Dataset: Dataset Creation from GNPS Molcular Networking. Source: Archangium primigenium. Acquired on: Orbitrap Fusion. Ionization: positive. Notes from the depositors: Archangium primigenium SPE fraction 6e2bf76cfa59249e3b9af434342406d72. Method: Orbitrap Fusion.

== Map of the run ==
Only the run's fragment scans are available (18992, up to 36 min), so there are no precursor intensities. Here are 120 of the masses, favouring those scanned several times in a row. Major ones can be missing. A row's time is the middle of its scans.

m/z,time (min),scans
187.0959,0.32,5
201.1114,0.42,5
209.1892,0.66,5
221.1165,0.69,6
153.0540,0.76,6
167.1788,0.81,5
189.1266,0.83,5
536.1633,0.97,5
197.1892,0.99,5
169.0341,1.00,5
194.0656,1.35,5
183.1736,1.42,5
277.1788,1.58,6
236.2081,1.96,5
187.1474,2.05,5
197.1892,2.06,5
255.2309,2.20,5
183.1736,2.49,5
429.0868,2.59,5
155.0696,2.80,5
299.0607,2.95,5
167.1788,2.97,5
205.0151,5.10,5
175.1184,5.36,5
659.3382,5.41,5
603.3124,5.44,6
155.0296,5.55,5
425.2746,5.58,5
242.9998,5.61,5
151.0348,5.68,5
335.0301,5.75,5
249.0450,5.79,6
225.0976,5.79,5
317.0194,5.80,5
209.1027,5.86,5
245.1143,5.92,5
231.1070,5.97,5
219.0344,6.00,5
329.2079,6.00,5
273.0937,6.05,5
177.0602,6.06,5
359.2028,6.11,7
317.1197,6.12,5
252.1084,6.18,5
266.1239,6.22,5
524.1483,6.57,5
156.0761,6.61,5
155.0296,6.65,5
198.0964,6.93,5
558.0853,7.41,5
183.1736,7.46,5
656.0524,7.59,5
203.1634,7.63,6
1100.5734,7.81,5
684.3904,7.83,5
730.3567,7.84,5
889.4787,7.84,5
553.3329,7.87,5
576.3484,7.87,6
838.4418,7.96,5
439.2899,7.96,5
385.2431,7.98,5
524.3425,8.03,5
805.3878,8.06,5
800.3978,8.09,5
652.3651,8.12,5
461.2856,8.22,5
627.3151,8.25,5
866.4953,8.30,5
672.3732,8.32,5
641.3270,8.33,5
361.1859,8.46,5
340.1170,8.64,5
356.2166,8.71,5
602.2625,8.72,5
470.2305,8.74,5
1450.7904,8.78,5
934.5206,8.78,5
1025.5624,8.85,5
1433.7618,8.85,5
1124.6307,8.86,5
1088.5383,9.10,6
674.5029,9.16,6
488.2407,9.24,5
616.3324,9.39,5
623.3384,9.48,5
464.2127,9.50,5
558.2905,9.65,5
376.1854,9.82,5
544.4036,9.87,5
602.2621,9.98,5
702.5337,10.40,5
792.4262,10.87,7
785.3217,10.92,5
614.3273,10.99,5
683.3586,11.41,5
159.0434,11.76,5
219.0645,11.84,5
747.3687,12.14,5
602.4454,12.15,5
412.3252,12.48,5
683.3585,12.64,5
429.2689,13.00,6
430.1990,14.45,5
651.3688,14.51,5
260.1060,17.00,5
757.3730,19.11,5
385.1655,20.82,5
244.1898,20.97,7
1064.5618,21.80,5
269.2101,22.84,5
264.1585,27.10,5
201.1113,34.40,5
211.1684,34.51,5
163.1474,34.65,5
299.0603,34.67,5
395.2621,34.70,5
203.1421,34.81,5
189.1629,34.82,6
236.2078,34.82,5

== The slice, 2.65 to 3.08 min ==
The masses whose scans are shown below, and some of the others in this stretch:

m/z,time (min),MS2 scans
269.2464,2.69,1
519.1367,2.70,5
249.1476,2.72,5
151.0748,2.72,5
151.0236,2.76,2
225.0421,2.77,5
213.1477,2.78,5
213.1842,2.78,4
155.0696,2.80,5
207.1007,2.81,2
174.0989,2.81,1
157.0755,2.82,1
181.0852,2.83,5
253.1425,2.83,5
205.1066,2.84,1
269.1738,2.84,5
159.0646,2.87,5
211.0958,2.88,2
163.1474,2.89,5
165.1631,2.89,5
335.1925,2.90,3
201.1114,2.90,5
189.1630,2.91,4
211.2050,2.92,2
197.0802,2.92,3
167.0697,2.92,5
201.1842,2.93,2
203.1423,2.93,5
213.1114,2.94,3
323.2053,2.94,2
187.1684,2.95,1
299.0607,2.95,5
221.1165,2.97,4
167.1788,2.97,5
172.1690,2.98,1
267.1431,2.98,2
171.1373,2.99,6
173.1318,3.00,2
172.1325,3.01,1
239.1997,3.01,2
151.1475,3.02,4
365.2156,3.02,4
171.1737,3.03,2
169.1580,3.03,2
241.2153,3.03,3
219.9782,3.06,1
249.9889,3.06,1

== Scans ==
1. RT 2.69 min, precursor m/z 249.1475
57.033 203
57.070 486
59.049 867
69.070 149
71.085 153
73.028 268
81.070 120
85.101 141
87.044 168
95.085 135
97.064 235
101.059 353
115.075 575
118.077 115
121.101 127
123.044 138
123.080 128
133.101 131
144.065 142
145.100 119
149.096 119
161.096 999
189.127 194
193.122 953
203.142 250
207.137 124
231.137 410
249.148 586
Ion formula C15H21O3+; adduct and structure open. Estimated probability 1.00.
Peak assignments: 249.148 C15H21O3+ (precursor); 231.137 C15H19O2+ loss of H2O; 207.137 C13H19O2+ loss of C2H2O; 203.142 C14H19O+ loss of CH2O2; 193.122 C12H17O2+ loss of C3H4O; 189.127 C13H17O+ loss of C2H4O2; 161.096 C11H13O+ loss of C4H8O2; 149.096 C10H13O+ loss of C5H8O2; 145.100 C11H13+ loss of C4H8O3; 133.101 C10H13+ loss of C5H8O3; 123.080 C8H11O+ loss of C7H10O2; 123.044 C7H7O2+ loss of C8H14O; 121.101 C9H13+ loss of C6H8O3; 118.077 C9H10+•; 115.075 C6H11O2+ loss of C9H10O; 101.059 C5H9O2+ loss of C10H12O; 97.064 C6H9O+ loss of C9H12O2; 95.085 C7H11+ loss of C8H10O3; 87.044 C4H7O2+ loss of C11H14O; 85.101 C6H13+ loss of C9H8O3; 81.070 C6H9+ loss of C9H12O3; 73.028 C3H5O2+ loss of C12H16O; 71.085 C5H11+ loss of C10H10O3; 69.070 C5H9+ loss of C10H12O3; 59.049 C3H7O+ loss of C12H14O2; 57.070 C4H9+ loss of C11H12O3; 57.033 C3H5O+ loss of C12H16O2

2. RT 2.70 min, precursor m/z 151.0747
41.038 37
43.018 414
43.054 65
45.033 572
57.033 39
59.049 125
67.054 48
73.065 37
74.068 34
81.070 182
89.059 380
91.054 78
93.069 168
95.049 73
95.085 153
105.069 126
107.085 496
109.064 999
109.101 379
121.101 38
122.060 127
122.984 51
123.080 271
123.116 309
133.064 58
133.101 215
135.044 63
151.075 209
Ion formula C9H11O2+; adduct and structure open. Estimated probability 1.00.
Peak assignments: 151.075 C9H11O2+ (precursor); 135.044 C8H7O2+ loss of CH4; 133.064 C9H9O+ loss of H2O; 123.080 C8H11O+ loss of CO; 109.064 C7H9O+ loss of C2H2O; 107.085 C8H11+ loss of CO2; 105.069 C8H9+ loss of CH2O2; 95.085 C7H11+ loss of C2O2; 95.049 C6H7O+ loss of C3H4O; 93.069 C7H9+ loss of C2H2O2; 91.054 C7H7+ loss of C2H4O2; 81.070 C6H9+ loss of C3H2O2; 67.054 C5H7+ loss of C4H4O2; 59.049 C3H7O+ loss of C6H4O; 45.033 C2H5O+ loss of C7H6O; 43.054 C3H7+ loss of C6H4O2; 43.018 C2H3O+ loss of C7H8O

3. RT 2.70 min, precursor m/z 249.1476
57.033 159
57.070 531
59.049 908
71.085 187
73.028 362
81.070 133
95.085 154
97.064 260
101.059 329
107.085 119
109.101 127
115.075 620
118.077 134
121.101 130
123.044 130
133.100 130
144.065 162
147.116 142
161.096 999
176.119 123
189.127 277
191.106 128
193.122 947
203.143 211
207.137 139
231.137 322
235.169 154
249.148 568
Ion formula C15H21O3+; adduct and structure open. Estimated probability 1.00.
Peak assignments: 249.148 C15H21O3+ (precursor); 231.137 C15H19O2+ loss of H2O; 207.137 C13H19O2+ loss of C2H2O; 203.143 C14H19O+ loss of CH2O2; 193.122 C12H17O2+ loss of C3H4O; 191.106 C12H15O2+ loss of C3H6O; 189.127 C13H17O+ loss of C2H4O2; 176.119 C12H16O+•; 161.096 C11H13O+ loss of C4H8O2; 147.116 C11H15+ loss of C4H6O3; 133.100 C10H13+ loss of C5H8O3; 123.044 C7H7O2+ loss of C8H14O; 121.101 C9H13+ loss of C6H8O3; 118.077 C9H10+•; 115.075 C6H11O2+ loss of C9H10O; 109.101 C8H13+ loss of C7H8O3; 107.085 C8H11+ loss of C7H10O3; 101.059 C5H9O2+ loss of C10H12O; 97.064 C6H9O+ loss of C9H12O2; 95.085 C7H11+ loss of C8H10O3; 81.070 C6H9+ loss of C9H12O3; 73.028 C3H5O2+ loss of C12H16O; 71.085 C5H11+ loss of C10H10O3; 59.049 C3H7O+ loss of C12H14O2; 57.070 C4H9+ loss of C11H12O3; 57.033 C3H5O+ loss of C12H16O2

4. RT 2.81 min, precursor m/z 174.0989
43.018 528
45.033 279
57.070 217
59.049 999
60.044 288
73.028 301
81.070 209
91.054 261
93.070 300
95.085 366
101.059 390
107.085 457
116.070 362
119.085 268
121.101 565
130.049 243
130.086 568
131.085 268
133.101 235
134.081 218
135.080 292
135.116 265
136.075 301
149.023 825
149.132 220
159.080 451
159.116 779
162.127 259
By mass alone: 134.081 C5H12NO3+, 130.086 C6H12NO2+, 130.049 C5H8NO3+, 116.070 C5H10NO2+, 107.085 C8H11+, 101.059 C5H9O2+, 95.085 C7H11+, 93.070 C7H9+, 91.054 C7H7+, 81.070 C6H9+, 57.070 C4H9+. Often a marker: 91.054 (benzyl or tropylium); isomers are possible.

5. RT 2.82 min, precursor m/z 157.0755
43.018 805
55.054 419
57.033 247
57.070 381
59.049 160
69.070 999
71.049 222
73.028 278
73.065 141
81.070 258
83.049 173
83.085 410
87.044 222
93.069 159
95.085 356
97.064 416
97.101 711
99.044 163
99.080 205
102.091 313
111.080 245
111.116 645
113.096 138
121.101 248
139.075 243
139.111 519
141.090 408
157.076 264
By mass alone: 121.101 C9H13+, 97.101 C7H13+, 95.085 C7H11+, 93.069 C7H9+.

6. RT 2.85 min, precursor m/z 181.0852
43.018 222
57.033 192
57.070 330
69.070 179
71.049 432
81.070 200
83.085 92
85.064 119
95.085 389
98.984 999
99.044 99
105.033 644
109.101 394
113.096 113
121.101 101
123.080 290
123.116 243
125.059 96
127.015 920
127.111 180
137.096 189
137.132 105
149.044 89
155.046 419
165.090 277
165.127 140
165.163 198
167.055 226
Ion C10H13O3+, likely [M+H]+ of C10H12O3; structure open. Estimated probability 0.86.
Peak assignments: 137.096 C9H13O+ loss of CO2; 125.059 C7H9O2+ loss of C3H4O; 123.080 C8H11O+ loss of C2H2O2; 109.101 C8H13+ loss of C2O3; 105.033 C7H5O+ loss of C3H8O2; 99.044 C5H7O2+ loss of C5H6O; 95.085 C7H11+ loss of C3H2O3; 85.064 C5H9O+ loss of C5H4O2; 83.085 C6H11+ loss of C4H2O3; 81.070 C6H9+ loss of C4H4O3; 71.049 C4H7O+ loss of C6H6O2; 69.070 C5H9+ loss of C5H4O3; 57.070 C4H9+ loss of C6H4O3; 57.033 C3H5O+ loss of C7H8O2; 43.018 C2H3O+ loss of C8H10O2

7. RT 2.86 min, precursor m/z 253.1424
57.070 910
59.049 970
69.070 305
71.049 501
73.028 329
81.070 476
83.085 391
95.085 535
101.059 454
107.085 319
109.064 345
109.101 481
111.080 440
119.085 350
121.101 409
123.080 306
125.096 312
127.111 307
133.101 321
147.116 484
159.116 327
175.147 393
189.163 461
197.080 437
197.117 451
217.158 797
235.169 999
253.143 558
Ion formula C14H21O4+; adduct and structure open. Estimated probability 0.99.
Peak assignments: 253.143 C14H21O4+ (precursor); 197.117 C11H17O3+ loss of C3H4O; 197.080 C10H13O4+ loss of C4H8; 175.147 C13H19+ loss of CH2O4; 159.116 C12H15+ loss of C2H6O4; 147.116 C11H15+ loss of C3H6O4; 133.101 C10H13+ loss of C4H8O4; 127.111 C8H15O+ loss of C6H6O3; 125.096 C8H13O+ loss of C6H8O3; 123.080 C8H11O+ loss of C6H10O3; 121.101 C9H13+ loss of C5H8O4; 119.085 C9H11+ loss of C5H10O4; 111.080 C7H11O+ loss of C7H10O3; 109.101 C8H13+ loss of C6H8O4; 109.064 C7H9O+ loss of C7H12O3; 107.085 C8H11+ loss of C6H10O4; 101.059 C5H9O2+ loss of C9H12O2; 95.085 C7H11+ loss of C7H10O4; 83.085 C6H11+ loss of C8H10O4; 81.070 C6H9+ loss of C8H12O4; 73.028 C3H5O2+ loss of C11H16O2; 71.049 C4H7O+ loss of C10H14O3; 69.070 C5H9+ loss of C9H12O4; 59.049 C3H7O+ loss of C11H14O3; 57.070 C4H9+ loss of C10H12O4

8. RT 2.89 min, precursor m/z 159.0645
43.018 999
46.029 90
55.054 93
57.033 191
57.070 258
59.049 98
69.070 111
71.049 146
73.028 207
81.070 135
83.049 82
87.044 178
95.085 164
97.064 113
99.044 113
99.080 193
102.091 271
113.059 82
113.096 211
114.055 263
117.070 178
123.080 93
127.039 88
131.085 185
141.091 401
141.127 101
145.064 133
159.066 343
Ion C7H11O4+, likely [M+H]+ of C7H10O4; structure open. Estimated probability 0.87.
Peak assignments: 159.066 C7H11O4+ (precursor); 127.039 C6H7O3+ loss of CH4O; 113.059 C6H9O2+ loss of CH2O2; 99.044 C5H7O2+ loss of C2H4O2; 97.064 C6H9O+ loss of CH2O3; 87.044 C4H7O2+ loss of C3H4O2; 83.049 C5H7O+ loss of C2H4O3; 81.070 C6H9+ loss of CH2O4; 73.028 C3H5O2+ loss of C4H6O2; 71.049 C4H7O+ loss of C3H4O3; 69.070 C5H9+ loss of C2H2O4; 59.049 C3H7O+ loss of C4H4O3; 57.070 C4H9+ loss of C3H2O4; 57.033 C3H5O+ loss of C4H6O3; 55.054 C4H7+ loss of C3H4O4; 43.018 C2H3O+ loss of C5H8O3

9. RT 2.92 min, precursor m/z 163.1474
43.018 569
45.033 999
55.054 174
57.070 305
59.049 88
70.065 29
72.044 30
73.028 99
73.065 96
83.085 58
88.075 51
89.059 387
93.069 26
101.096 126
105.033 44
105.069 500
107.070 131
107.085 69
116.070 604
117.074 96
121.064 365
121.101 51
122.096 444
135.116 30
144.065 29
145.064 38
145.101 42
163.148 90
Ion formula probably C12H19+. This spectrum alone may not be enough to confirm it. Some main peaks are unassigned, so the spectrum may be mixed.

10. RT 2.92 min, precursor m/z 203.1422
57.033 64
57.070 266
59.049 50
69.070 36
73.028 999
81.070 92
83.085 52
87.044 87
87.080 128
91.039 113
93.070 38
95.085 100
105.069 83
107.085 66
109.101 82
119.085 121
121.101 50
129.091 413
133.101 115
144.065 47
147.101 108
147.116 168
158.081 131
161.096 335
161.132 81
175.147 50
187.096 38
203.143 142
Ion formula C14H19O+; adduct and structure open.

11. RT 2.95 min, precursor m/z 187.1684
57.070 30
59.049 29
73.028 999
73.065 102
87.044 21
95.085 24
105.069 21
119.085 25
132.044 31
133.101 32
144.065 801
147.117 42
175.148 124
Ion C11H23O2+, likely [M+H]+ of C11H22O2; structure open. Estimated probability 0.77.
Peak assignments: 73.065 C4H9O+ loss of C7H14O; 73.028 C3H5O2+ loss of C8H18

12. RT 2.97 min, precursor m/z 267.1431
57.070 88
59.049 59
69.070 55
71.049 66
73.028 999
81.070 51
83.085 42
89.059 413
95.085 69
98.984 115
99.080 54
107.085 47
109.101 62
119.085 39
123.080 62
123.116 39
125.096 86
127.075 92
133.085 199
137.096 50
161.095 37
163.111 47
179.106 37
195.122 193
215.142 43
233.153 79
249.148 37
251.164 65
Ion C11H23O7+, likely [M+H]+ of C11H22O7; structure open. Estimated probability 0.81.
Peak assignments: 195.122 C8H19O5+ loss of C3H4O2; 137.096 C9H13O+; 133.085 C6H13O3+ loss of C5H10O4; 127.075 C7H11O2+; 125.096 C8H13O+; 123.080 C8H11O+; 109.101 C8H13+; 107.085 C8H11+; 99.080 C6H11O+ loss of C5H12O6; 95.085 C7H11+; 89.059 C4H9O2+ loss of C7H14O5; 83.085 C6H11+ loss of C5H12O7; 81.070 C6H9+; 73.028 C3H5O2+ loss of C8H18O5; 71.049 C4H7O+ loss of C7H16O6; 69.070 C5H9+ loss of C6H14O7; 59.049 C3H7O+; 57.070 C4H9+

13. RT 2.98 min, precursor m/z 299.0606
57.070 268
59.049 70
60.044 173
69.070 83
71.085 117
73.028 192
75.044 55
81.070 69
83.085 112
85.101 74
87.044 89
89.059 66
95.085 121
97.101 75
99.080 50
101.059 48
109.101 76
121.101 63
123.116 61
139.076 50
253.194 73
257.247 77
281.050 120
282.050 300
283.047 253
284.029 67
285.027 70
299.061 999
Mass differences fit H2O to 281.050. By mass alone: 97.101 C7H13+, 95.085 C7H11+, 89.059 C4H9O2+, 87.044 C4H7O2+, 85.101 C6H13+, 83.085 C6H11+, 81.070 C6H9+, 75.044 C3H7O2+, 73.028 C3H5O2+, 71.085 C5H11+, 69.070 C5H9+, 60.044 C2H6NO+, 59.049 C3H7O+, 57.070 C4H9+. Often a marker: 89.059 (polyethylene glycol unit); isomers are possible.

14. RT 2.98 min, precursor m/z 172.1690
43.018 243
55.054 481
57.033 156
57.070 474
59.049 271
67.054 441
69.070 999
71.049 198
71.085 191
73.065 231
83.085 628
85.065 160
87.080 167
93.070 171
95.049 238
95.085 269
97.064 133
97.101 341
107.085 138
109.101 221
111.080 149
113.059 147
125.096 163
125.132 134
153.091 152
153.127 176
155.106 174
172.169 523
Ion C10H22NO+, likely [M+NH4]+ of C10H18O; structure open. Estimated probability 0.78.
Peak assignments: 172.169 C10H22NO+ (precursor); 125.132 C9H17+ loss of CH5NO; 109.101 C8H13+; 97.101 C7H13+ loss of C3H9NO; 95.085 C7H11+; 93.070 C7H9+; 87.080 C5H11O+ loss of C5H11N; 85.065 C5H9O+ loss of C5H13N; 83.085 C6H11+ loss of C4H11NO; 73.065 C4H9O+ loss of C6H13N; 71.085 C5H11+ loss of C5H11NO; 71.049 C4H7O+ loss of C6H15N; 69.070 C5H9+ loss of C5H13NO; 67.054 C5H7+; 59.049 C3H7O+ loss of C7H15N; 57.070 C4H9+ loss of C6H13NO; 57.033 C3H5O+ loss of C7H17N; 55.054 C4H7+ loss of C6H15NO; 43.018 C2H3O+ loss of C8H19N

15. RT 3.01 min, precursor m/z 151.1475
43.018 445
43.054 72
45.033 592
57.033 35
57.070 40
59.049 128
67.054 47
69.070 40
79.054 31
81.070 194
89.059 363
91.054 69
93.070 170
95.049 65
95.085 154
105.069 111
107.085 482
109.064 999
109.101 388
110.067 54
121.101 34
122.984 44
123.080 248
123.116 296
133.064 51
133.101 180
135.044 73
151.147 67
Ion formula probably C11H19+. Some main peaks are unassigned, so the spectrum may be mixed.

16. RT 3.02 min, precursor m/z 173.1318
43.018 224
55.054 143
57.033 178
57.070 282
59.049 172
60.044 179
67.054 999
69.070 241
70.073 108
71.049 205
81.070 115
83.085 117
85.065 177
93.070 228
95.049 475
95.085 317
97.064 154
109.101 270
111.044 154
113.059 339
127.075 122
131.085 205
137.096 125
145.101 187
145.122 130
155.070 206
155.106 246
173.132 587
Ion formula C13H17+; adduct and structure open.

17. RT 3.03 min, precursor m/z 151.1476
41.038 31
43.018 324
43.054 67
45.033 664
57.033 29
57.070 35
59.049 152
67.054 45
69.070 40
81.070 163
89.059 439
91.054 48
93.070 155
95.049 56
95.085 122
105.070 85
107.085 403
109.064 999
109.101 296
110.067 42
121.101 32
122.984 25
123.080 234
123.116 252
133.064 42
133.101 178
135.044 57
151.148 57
Ion formula probably C11H19+. Some main peaks are unassigned, so the spectrum may be mixed.

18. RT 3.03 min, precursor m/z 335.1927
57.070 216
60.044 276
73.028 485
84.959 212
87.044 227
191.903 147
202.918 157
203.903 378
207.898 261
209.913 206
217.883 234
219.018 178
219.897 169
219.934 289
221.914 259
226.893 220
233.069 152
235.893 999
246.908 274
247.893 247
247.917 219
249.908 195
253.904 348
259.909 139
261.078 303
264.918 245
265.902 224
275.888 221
By mass alone: 87.044 C4H7O2+, 73.028 C3H5O2+, 60.044 C2H6NO+, 57.070 C4H9+.

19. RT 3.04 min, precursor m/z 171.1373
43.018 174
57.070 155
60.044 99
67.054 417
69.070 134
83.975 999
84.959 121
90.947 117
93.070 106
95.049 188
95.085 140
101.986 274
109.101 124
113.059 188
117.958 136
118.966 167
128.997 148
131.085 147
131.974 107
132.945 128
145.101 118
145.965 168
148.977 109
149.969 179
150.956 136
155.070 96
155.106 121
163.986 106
Ion C10H19O2+, likely [M+H]+ of C10H18O2; structure open. Some main peaks are unassigned, so the spectrum may be mixed.

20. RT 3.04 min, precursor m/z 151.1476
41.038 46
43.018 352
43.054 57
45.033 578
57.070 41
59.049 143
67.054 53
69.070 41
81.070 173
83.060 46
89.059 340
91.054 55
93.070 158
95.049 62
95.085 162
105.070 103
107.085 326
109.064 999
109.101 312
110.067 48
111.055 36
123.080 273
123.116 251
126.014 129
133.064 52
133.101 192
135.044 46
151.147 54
Ion formula probably C11H19+. Some main peaks are unassigned, so the spectrum may be mixed.

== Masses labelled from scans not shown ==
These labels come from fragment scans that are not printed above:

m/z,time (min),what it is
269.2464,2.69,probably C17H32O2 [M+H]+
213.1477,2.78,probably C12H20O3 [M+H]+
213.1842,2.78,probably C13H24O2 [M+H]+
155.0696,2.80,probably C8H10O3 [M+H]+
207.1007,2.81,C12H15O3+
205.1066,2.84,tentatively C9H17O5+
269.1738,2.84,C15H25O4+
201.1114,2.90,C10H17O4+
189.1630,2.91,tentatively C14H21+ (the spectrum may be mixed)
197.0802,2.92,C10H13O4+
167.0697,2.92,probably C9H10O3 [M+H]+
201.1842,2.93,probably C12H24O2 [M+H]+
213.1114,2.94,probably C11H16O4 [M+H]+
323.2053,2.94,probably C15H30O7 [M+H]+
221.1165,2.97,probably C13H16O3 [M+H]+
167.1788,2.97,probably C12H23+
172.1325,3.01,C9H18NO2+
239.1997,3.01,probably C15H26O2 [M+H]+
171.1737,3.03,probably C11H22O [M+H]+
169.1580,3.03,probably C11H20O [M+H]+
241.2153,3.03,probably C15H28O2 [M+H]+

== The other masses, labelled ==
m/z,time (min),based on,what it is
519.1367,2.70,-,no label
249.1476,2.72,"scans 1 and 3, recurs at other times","C15H21O3+ (perhaps background, or a peak's tail)"
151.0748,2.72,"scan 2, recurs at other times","C9H11O2+ (perhaps background, or a peak's tail)"
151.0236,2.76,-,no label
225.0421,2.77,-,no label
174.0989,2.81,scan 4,no label
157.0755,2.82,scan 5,no label
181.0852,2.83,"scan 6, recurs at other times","probably C10H12O3 [M+H]+ (perhaps background, or a peak's tail)"
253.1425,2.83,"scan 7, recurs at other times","C14H21O4+ (perhaps background, or a peak's tail)"
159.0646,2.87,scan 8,probably C7H10O4 [M+H]+
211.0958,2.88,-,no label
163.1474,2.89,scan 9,tentatively C12H19+ (the spectrum may be mixed)
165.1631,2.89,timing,probably [M+H-2H2O]+ of the molecule that gives 201.1842 (C12H24O2)
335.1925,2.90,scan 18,no label
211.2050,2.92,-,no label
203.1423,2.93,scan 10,probably C14H19O+
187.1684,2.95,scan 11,probably C11H22O2 [M+H]+
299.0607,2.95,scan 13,no label
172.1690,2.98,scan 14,probably C10H18O [M+NH4]+
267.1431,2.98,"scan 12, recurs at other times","probably C11H22O7 [M+H]+ (perhaps background, or a peak's tail)"
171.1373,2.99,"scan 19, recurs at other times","probably C10H18O2 [M+H]+ (the spectrum may be mixed) (perhaps background, or a peak's tail)"
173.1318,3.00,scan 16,probably C13H17+
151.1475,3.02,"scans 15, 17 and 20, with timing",probably [M+H-H2O]+ of the molecule that gives 169.1580 (C11H20O)
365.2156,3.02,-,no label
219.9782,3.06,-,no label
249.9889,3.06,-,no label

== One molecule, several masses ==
- At 2.93 min, 2 masses probably come from one molecule, C12H24O2: 201.1842 [M+H]+ and 165.1631 [M+H-2H2O]+.
- At 3.03 min, 2 masses probably come from one molecule, C11H20O: 169.1580 [M+H]+ and 151.1475 [M+H-H2O]+.